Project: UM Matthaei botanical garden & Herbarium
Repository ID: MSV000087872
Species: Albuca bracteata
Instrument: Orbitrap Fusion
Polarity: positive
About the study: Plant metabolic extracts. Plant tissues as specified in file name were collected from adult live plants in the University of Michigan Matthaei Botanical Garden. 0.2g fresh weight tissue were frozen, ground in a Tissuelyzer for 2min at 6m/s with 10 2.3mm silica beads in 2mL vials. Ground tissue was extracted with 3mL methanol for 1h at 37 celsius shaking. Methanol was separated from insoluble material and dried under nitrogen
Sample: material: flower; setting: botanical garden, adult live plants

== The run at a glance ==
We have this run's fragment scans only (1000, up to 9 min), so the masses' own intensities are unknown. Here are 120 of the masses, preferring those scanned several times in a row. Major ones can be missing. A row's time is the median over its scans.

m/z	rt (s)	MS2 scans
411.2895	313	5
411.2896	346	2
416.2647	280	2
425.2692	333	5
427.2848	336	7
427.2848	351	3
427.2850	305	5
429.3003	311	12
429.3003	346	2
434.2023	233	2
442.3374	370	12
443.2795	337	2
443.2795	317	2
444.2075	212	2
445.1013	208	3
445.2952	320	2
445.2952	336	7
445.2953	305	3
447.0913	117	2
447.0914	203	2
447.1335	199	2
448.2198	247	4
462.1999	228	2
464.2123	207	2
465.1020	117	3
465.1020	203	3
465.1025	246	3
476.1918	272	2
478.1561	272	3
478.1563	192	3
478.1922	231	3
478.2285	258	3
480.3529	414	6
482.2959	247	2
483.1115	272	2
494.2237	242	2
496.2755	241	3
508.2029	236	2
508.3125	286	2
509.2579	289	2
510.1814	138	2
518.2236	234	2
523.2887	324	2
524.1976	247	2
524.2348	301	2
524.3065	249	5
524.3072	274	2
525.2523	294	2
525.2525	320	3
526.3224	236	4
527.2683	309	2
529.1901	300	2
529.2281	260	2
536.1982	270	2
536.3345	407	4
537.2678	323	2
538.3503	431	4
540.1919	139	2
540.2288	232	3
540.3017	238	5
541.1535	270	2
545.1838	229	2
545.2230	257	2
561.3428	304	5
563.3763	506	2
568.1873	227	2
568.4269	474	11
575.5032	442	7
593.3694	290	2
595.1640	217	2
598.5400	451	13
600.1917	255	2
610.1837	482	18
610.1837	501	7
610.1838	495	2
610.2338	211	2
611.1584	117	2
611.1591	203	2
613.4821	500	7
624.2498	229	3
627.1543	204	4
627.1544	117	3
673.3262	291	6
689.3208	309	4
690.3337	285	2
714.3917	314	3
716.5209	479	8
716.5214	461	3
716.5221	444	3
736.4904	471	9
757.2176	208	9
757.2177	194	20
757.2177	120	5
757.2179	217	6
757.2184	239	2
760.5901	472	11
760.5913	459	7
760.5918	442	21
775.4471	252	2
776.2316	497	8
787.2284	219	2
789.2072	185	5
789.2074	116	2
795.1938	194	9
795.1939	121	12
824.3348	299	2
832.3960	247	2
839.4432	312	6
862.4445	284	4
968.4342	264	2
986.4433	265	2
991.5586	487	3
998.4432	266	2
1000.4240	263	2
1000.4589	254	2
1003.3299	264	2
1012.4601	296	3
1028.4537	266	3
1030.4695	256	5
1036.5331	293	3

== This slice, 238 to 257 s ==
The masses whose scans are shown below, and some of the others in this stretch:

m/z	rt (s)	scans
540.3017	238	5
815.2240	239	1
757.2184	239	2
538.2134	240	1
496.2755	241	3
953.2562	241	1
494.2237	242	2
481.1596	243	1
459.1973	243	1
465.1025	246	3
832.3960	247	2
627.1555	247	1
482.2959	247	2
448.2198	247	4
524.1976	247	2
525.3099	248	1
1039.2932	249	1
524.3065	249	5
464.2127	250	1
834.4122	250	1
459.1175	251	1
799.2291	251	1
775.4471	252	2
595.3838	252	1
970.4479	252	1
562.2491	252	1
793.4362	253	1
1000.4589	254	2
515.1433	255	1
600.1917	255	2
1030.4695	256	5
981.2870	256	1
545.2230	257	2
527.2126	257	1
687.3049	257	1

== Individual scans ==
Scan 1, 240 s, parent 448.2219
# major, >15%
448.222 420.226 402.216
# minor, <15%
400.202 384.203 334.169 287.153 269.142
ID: Neutral losses: CO to 420.226, CH2O2 to 402.216. No confident formula. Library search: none.

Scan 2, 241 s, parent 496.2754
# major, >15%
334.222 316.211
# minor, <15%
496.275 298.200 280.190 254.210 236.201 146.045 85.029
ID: Ion C22H42NO11+, likely [M+H]+ of C22H41NO11; structure open. (p = 0.94). Class: Fatty Acyls.
Possible structures for C22H41NO11 [M+H]+ (probability):
OCCCCCCC=CCC(O)C(O)C1NC(CO)C(O)C1OC1OC(CO)C(O)C(O)C1O 11%
not listed 89%
Peak assignments:
m/z 85.029 C4H5O2+
m/z 146.045 C5H8NO4+
m/z 298.200 C16H28NO4+
m/z 316.211 C16H30NO5+
m/z 334.222 C16H32NO6+
m/z 496.275 C22H42NO11+ (precursor)

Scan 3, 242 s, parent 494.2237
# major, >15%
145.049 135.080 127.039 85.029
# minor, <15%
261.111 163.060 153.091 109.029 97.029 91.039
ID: Ion C21H36NO12+, likely [M+NH4]+ of C21H32O12; structure open. (p = 1.00). Class: Organooxygen compounds.
Possible structures for C21H32O12 [M+NH4]+ (probability):
COc1ccc(CCOC2OC(COC3OC(CO)C(O)C(O)C3O)C(O)C(O)C2O)cc1 (in silico) 9%
COc1ccc(CCOC2OC(CO)C(O)C(OC3OC(CO)C(O)C(O)C3O)C2O)cc1 (in silico) 4%
not listed 87%
Peak assignments:
m/z 85.029 C4H5O2+
m/z 91.039 C3H7O3+
m/z 97.029 C5H5O2+
m/z 127.039 C6H7O3+
m/z 135.080 C9H11O+
m/z 145.049 C6H9O4+
m/z 163.060 C6H11O5+
m/z 261.111 C15H17O4+

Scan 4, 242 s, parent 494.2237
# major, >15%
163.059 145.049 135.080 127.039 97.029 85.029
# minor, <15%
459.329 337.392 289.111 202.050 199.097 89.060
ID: Ion C21H36NO12+, likely [M+NH4]+ of C21H32O12; structure open. (p = 0.97). Class: Organooxygen compounds.
Possible structures for C21H32O12 [M+NH4]+ (probability):
COc1ccc(CCOC2OC(COC3OC(CO)C(O)C(O)C3O)C(O)C(O)C2O)cc1 (in silico) 9%
COc1ccc(CCOC2OC(CO)C(O)C(OC3OC(CO)C(O)C(O)C3O)C2O)cc1 (in silico) 4%
not listed 87%
Peak assignments:
m/z 85.029 C4H5O2+
m/z 89.060 C4H9O2+
m/z 97.029 C5H5O2+
m/z 127.039 C6H7O3+
m/z 135.080 C9H11O+
m/z 145.049 C6H9O4+
m/z 199.097 C10H15O4+
m/z 202.050 C11H8NO3+

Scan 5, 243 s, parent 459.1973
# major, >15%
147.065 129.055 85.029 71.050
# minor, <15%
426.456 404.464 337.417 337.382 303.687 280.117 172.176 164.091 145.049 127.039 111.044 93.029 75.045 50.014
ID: Ion C20H31N2O10+, likely [M+NH4]+ of C20H27NO10; structure open. (p = 0.98).
Possible structures for C20H27NO10 [M+NH4]+ (probability):
CC1OC(OC2C(OC(C#N)c3ccccc3)OC(CO)C(O)C2O)C(O)C(O)C1O (in silico) 9%
Mandelonitrile rutinoside, CC1OC(OCC2OC(OC(C#N)c3ccccc3)C(O)C(O)C2O)C(O)C(O)C1O 8%
CC1OC(OCC2OC(Oc3ccc(CC#N)cc3)C(O)C(O)C2O)C(O)C(O)C1O (in silico) 4%
not listed 79%
Peak assignments:
m/z 71.050 C4H7O+
m/z 75.045 C3H7O2+
m/z 85.029 C4H5O2+
m/z 111.044 C6H7O2+
m/z 127.039 C6H7O3+
m/z 129.055 C6H9O3+
m/z 145.049 C6H9O4+
m/z 147.065 C6H11O4+
m/z 164.091 C6H14NO4+
m/z 280.117 C14H18NO5+

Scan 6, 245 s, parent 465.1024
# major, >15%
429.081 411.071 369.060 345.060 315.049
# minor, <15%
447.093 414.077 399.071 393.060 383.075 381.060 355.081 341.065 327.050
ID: The ion is C21H21O12+. (p = 1.00).
Peak assignments:
m/z 315.049 C16H11O7+
m/z 327.050 C17H11O7+
m/z 341.065 C18H13O7+
m/z 345.060 C17H13O8+
m/z 355.081 C19H15O7+
m/z 369.060 C19H13O8+
m/z 381.060 C20H13O8+
m/z 383.075 C20H15O8+
m/z 393.060 C21H13O8+
m/z 399.071 C20H15O9+
m/z 411.071 C21H15O9+
m/z 429.081 C21H17O10+
m/z 447.093 C21H19O11+

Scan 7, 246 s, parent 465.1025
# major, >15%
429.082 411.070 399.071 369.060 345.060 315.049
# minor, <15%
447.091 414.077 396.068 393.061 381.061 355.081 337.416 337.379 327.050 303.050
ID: The ion is C21H21O12+. (p = 1.00).
Peak assignments:
m/z 303.050 C15H11O7+
m/z 315.049 C16H11O7+
m/z 327.050 C17H11O7+
m/z 345.060 C17H13O8+
m/z 355.081 C19H15O7+
m/z 369.060 C19H13O8+
m/z 381.061 C20H13O8+
m/z 393.061 C21H13O8+
m/z 399.071 C20H15O9+
m/z 411.070 C21H15O9+
m/z 429.082 C21H17O10+
m/z 447.091 C21H19O11+

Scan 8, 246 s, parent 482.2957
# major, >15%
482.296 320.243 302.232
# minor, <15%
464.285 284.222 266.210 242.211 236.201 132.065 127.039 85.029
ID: Ion C22H44NO10+, likely [M+H]+ of C22H43NO10; structure open. (p = 0.98). Class: Fatty Acyls.
Peak assignments:
m/z 85.029 C4H5O2+
m/z 132.065 C5H10NO3+
m/z 236.201 C15H26NO+
m/z 284.222 C16H30NO3+
m/z 302.232 C16H32NO4+
m/z 320.243 C16H34NO5+
m/z 464.285 C22H42NO9+
m/z 482.296 C22H44NO10+ (precursor)

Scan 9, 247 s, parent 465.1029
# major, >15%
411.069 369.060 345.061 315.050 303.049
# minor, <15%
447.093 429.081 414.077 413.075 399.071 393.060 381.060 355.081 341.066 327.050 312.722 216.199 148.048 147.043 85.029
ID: The ion is C21H21O12+. (p = 1.00).
Peak assignments:
m/z 85.029 C4H5O2+
m/z 303.049 C15H11O7+
m/z 315.050 C16H11O7+
m/z 327.050 C17H11O7+
m/z 341.066 C18H13O7+
m/z 345.061 C17H13O8+
m/z 355.081 C19H15O7+
m/z 369.060 C19H13O8+
m/z 381.060 C20H13O8+
m/z 393.060 C21H13O8+
m/z 399.071 C20H15O9+
m/z 411.069 C21H15O9+
m/z 429.081 C21H17O10+
m/z 447.093 C21H19O11+

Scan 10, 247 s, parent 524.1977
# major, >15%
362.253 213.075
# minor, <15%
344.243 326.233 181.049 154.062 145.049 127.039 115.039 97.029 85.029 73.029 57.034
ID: Ion C21H34NO14+, likely [M+NH4]+ of C21H30O14; structure open. (p = 0.98). Class: Tannins.
Possible structures for C21H30O14 [M+NH4]+ (probability):
COC(=O)c1cc(OC)c(OC2OC(COC3OCC(O)C(O)C3O)C(O)C(O)C2O)c(OC)c1 (in silico) 15%
not listed 85%
Peak assignments:
m/z 57.034 C3H5O+
m/z 73.029 C3H5O2+
m/z 85.029 C4H5O2+
m/z 97.029 C5H5O2+
m/z 115.039 C5H7O3+
m/z 127.039 C6H7O3+
m/z 145.049 C6H9O4+
m/z 181.049 C9H9O4+
m/z 213.075 C10H13O5+

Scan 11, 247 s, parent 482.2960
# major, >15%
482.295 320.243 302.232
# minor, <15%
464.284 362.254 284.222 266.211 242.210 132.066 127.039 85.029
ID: The ion is C22H44NO10+. (p = 1.00). Class: Fatty Acyls.
Peak assignments:
m/z 85.029 C4H5O2+
m/z 132.066 C5H10NO3+
m/z 284.222 C16H30NO3+
m/z 302.232 C16H32NO4+
m/z 320.243 C16H34NO5+
m/z 464.284 C22H42NO9+
m/z 482.295 C22H44NO10+ (precursor)

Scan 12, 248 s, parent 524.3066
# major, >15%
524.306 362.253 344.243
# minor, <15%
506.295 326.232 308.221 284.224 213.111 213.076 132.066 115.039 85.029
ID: The ion is C24H46NO11+. (p = 0.99). Class: Fatty Acyls.
Peak assignments:
m/z 213.076 C10H13O5+
m/z 326.232 C18H32NO4+
m/z 344.243 C18H34NO5+
m/z 362.253 C18H36NO6+
m/z 506.295 C24H44NO10+
m/z 524.306 C24H46NO11+ (precursor)

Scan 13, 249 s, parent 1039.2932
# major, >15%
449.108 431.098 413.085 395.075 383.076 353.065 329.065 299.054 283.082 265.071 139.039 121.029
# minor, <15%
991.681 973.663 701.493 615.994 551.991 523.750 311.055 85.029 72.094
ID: Ion formula probably C46H55O27+. (p = 0.52).
Peak assignments:
m/z 85.029 C4H5O2+
m/z 121.029 C7H5O2+
m/z 139.039 C7H7O3+
m/z 265.071 C13H13O6+
m/z 283.082 C13H15O7+
m/z 299.054 C16H11O6+
m/z 311.055 C17H11O6+
m/z 329.065 C17H13O7+
m/z 353.065 C19H13O7+
m/z 383.076 C20H15O8+
m/z 395.075 C21H15O8+
m/z 413.085 C21H17O9+
m/z 431.098 C21H19O10+
m/z 449.108 C21H21O11+

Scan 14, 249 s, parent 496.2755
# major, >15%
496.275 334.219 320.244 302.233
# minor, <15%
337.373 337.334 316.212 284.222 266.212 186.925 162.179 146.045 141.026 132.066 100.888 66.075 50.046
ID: Ion formula probably C22H42NO11+. (p = 0.76).
Possible structures for C22H41NO11 [M+H]+ (probability):
CCCCCCCCOC1OC(CO)C(O)C(OC2OC(CO)C(O)C(O)C2O)C1NC(C)=O 9%
OCCCCCCC=CCC(O)C(O)C1NC(CO)C(O)C1OC1OC(CO)C(O)C(O)C1O 8%
COCCCCCCCCCN1CC(O)C(O)C(O)C1COC1OC(C(=O)O)C(O)C(O)C1O (in silico) 4%
not listed 79%
Peak assignments:
m/z 132.066 C5H10NO3+
m/z 146.045 C5H8NO4+
m/z 266.212 C16H28NO2+
m/z 284.222 C16H30NO3+
m/z 302.233 C16H32NO4+
m/z 316.212 C16H30NO5+
m/z 320.244 C16H34NO5+
m/z 496.275 C22H42NO11+ (precursor)

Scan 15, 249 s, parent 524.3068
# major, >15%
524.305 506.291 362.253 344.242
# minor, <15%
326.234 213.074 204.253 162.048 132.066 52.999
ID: Ion C24H46NO11+, likely [M+H]+ of C24H45NO11; structure open. (p = 0.82). Class: Fatty Acyls.
Peak assignments:
m/z 132.066 C5H10NO3+
m/z 326.234 C18H32NO4+
m/z 344.242 C18H34NO5+
m/z 362.253 C18H36NO6+
m/z 524.305 C24H46NO11+ (precursor)

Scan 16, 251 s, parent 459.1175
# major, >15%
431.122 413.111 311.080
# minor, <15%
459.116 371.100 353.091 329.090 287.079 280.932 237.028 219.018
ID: Reads as metal adduct ion. (p = 0.70)

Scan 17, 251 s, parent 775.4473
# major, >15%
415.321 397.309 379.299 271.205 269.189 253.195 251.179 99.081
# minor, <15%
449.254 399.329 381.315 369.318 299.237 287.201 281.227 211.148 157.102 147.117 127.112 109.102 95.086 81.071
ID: Ion C39H67O15+, likely [M+H]+ of C39H66O15; structure open. (p = 0.94). Class: Steroids and steroid derivatives.
Peak assignments:
m/z 81.071 C6H9+
m/z 95.086 C7H11+
m/z 99.081 C6H11O+
m/z 109.102 C8H13+
m/z 127.112 C8H15O+
m/z 147.117 C11H15+
m/z 157.102 C12H13+
m/z 211.148 C16H19+
m/z 251.179 C19H23+
m/z 253.195 C19H25+
m/z 269.189 C19H25O+
m/z 271.205 C19H27O+
m/z 281.227 C21H29+
m/z 287.201 C19H27O2+
m/z 299.237 C21H31O+
m/z 379.299 C27H39O+
m/z 381.315 C27H41O+
m/z 397.309 C27H41O2+
m/z 415.321 C27H43O3+
m/z 449.254 C25H37O7+

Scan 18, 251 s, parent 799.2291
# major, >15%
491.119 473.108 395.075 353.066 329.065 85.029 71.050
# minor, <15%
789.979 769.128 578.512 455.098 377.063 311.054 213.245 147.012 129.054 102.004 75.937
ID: Ion C35H43O21+, likely [M+H]+ of C35H42O21; structure open. (p = 0.98). Class: Flavonoids.
Peak assignments:
m/z 71.050 C4H7O+
m/z 85.029 C4H5O2+
m/z 129.054 C6H9O3+
m/z 329.065 C17H13O7+
m/z 353.066 C19H13O7+
m/z 395.075 C21H15O8+
m/z 455.098 C23H19O10+
m/z 473.108 C23H21O11+
m/z 491.119 C23H23O12+

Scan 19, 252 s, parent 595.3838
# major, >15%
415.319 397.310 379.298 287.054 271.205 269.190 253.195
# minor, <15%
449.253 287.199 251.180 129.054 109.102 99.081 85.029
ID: The ion is C33H55O9+. (p = 0.96). Class: Steroids and steroid derivatives.
Peak assignments:
m/z 85.029 C4H5O2+
m/z 99.081 C6H11O+
m/z 109.102 C8H13+
m/z 129.054 C6H9O3+
m/z 251.180 C19H23+
m/z 253.195 C19H25+
m/z 269.190 C19H25O+
m/z 271.205 C19H27O+
m/z 287.054 C15H11O6+
m/z 397.310 C27H41O2+
m/z 415.319 C27H43O3+
m/z 449.253 C25H37O7+

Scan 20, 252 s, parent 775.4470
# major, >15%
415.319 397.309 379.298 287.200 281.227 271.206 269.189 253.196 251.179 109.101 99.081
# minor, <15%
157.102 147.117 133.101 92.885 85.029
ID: Ion C39H67O15+, likely [M+H]+ of C39H66O15; structure open. (p = 0.95). Class: Steroids and steroid derivatives.
Peak assignments:
m/z 85.029 C4H5O2+
m/z 99.081 C6H11O+
m/z 109.101 C8H13+
m/z 133.101 C10H13+
m/z 147.117 C11H15+
m/z 157.102 C12H13+
m/z 251.179 C19H23+
m/z 253.196 C19H25+
m/z 269.189 C19H25O+
m/z 271.206 C19H27O+
m/z 281.227 C21H29+
m/z 287.200 C19H27O2+
m/z 379.298 C27H39O+
m/z 397.309 C27H41O2+
m/z 415.319 C27H43O3+

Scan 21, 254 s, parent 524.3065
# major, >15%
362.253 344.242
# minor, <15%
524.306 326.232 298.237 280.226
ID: Ion C24H46NO11+, likely [M+H]+ of C24H45NO11; structure open. (p = 0.84). Class: Fatty Acyls.
Peak assignments:
m/z 298.237 C17H32NO3+
m/z 326.232 C18H32NO4+
m/z 344.242 C18H34NO5+
m/z 362.253 C18H36NO6+
m/z 524.306 C24H46NO11+ (precursor)

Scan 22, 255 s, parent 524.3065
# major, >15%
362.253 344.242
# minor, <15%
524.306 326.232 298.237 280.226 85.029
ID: Ion C24H46NO11+, likely [M+H]+ of C24H45NO11; structure open. (p = 0.84). Class: Fatty Acyls.
Peak assignments:
m/z 298.237 C17H32NO3+
m/z 326.232 C18H32NO4+
m/z 344.242 C18H34NO5+
m/z 362.253 C18H36NO6+
m/z 524.306 C24H46NO11+ (precursor)

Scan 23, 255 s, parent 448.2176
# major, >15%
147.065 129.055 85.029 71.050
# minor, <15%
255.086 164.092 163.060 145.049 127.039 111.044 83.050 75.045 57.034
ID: Tentatively CC1OC(OC2C(O)C(CO)OC(OCCc3ccccc3)C2O)C(O)C(O)C1O or a related isomer (C20H30O10, [M+NH4]+). (p = 0.52). Class: Organooxygen compounds.
Peak assignments:
m/z 57.034 C3H5O+
m/z 71.050 C4H7O+
m/z 75.045 C3H7O2+
m/z 83.050 C5H7O+
m/z 85.029 C4H5O2+
m/z 111.044 C6H7O2+
m/z 127.039 C6H7O3+
m/z 129.055 C6H9O3+
m/z 145.049 C6H9O4+
m/z 147.065 C6H11O4+
m/z 163.060 C6H11O5+
m/z 164.092 C6H14NO4+

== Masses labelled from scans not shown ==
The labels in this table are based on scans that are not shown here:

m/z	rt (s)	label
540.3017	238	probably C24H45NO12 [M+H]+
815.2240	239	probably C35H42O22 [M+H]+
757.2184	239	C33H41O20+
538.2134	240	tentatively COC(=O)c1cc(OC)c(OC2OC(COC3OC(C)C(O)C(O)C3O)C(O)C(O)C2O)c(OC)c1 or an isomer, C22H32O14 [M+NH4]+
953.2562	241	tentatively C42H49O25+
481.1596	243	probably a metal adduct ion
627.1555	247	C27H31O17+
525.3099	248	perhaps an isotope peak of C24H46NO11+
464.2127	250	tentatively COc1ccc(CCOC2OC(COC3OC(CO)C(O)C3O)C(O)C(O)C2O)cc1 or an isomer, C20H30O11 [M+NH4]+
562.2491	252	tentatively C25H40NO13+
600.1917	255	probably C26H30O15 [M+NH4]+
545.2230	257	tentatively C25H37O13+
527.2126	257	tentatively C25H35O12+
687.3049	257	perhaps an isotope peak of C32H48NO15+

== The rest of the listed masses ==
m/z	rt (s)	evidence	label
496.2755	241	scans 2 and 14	probably C22H41NO11 [M+H]+
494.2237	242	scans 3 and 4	probably C21H32O12 [M+NH4]+
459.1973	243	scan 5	probably C20H27NO10 [M+NH4]+
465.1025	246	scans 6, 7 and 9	C21H21O12+
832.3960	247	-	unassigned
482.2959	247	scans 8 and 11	probably C22H43NO10 [M+H]+
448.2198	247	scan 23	tentatively CC1OC(OC2C(O)C(CO)OC(OCCc3ccccc3)C2O)C(O)C(O)C1O or an isomer, C20H30O10 [M+NH4]+
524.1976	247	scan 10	probably C21H30O14 [M+NH4]+
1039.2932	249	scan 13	tentatively C46H55O27+
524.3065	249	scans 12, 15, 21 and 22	probably C24H45NO11 [M+H]+
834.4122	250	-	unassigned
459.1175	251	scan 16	probably a metal adduct ion
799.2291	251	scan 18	probably C35H42O21 [M+H]+
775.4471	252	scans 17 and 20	probably C39H66O15 [M+H]+
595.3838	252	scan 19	C33H55O9+
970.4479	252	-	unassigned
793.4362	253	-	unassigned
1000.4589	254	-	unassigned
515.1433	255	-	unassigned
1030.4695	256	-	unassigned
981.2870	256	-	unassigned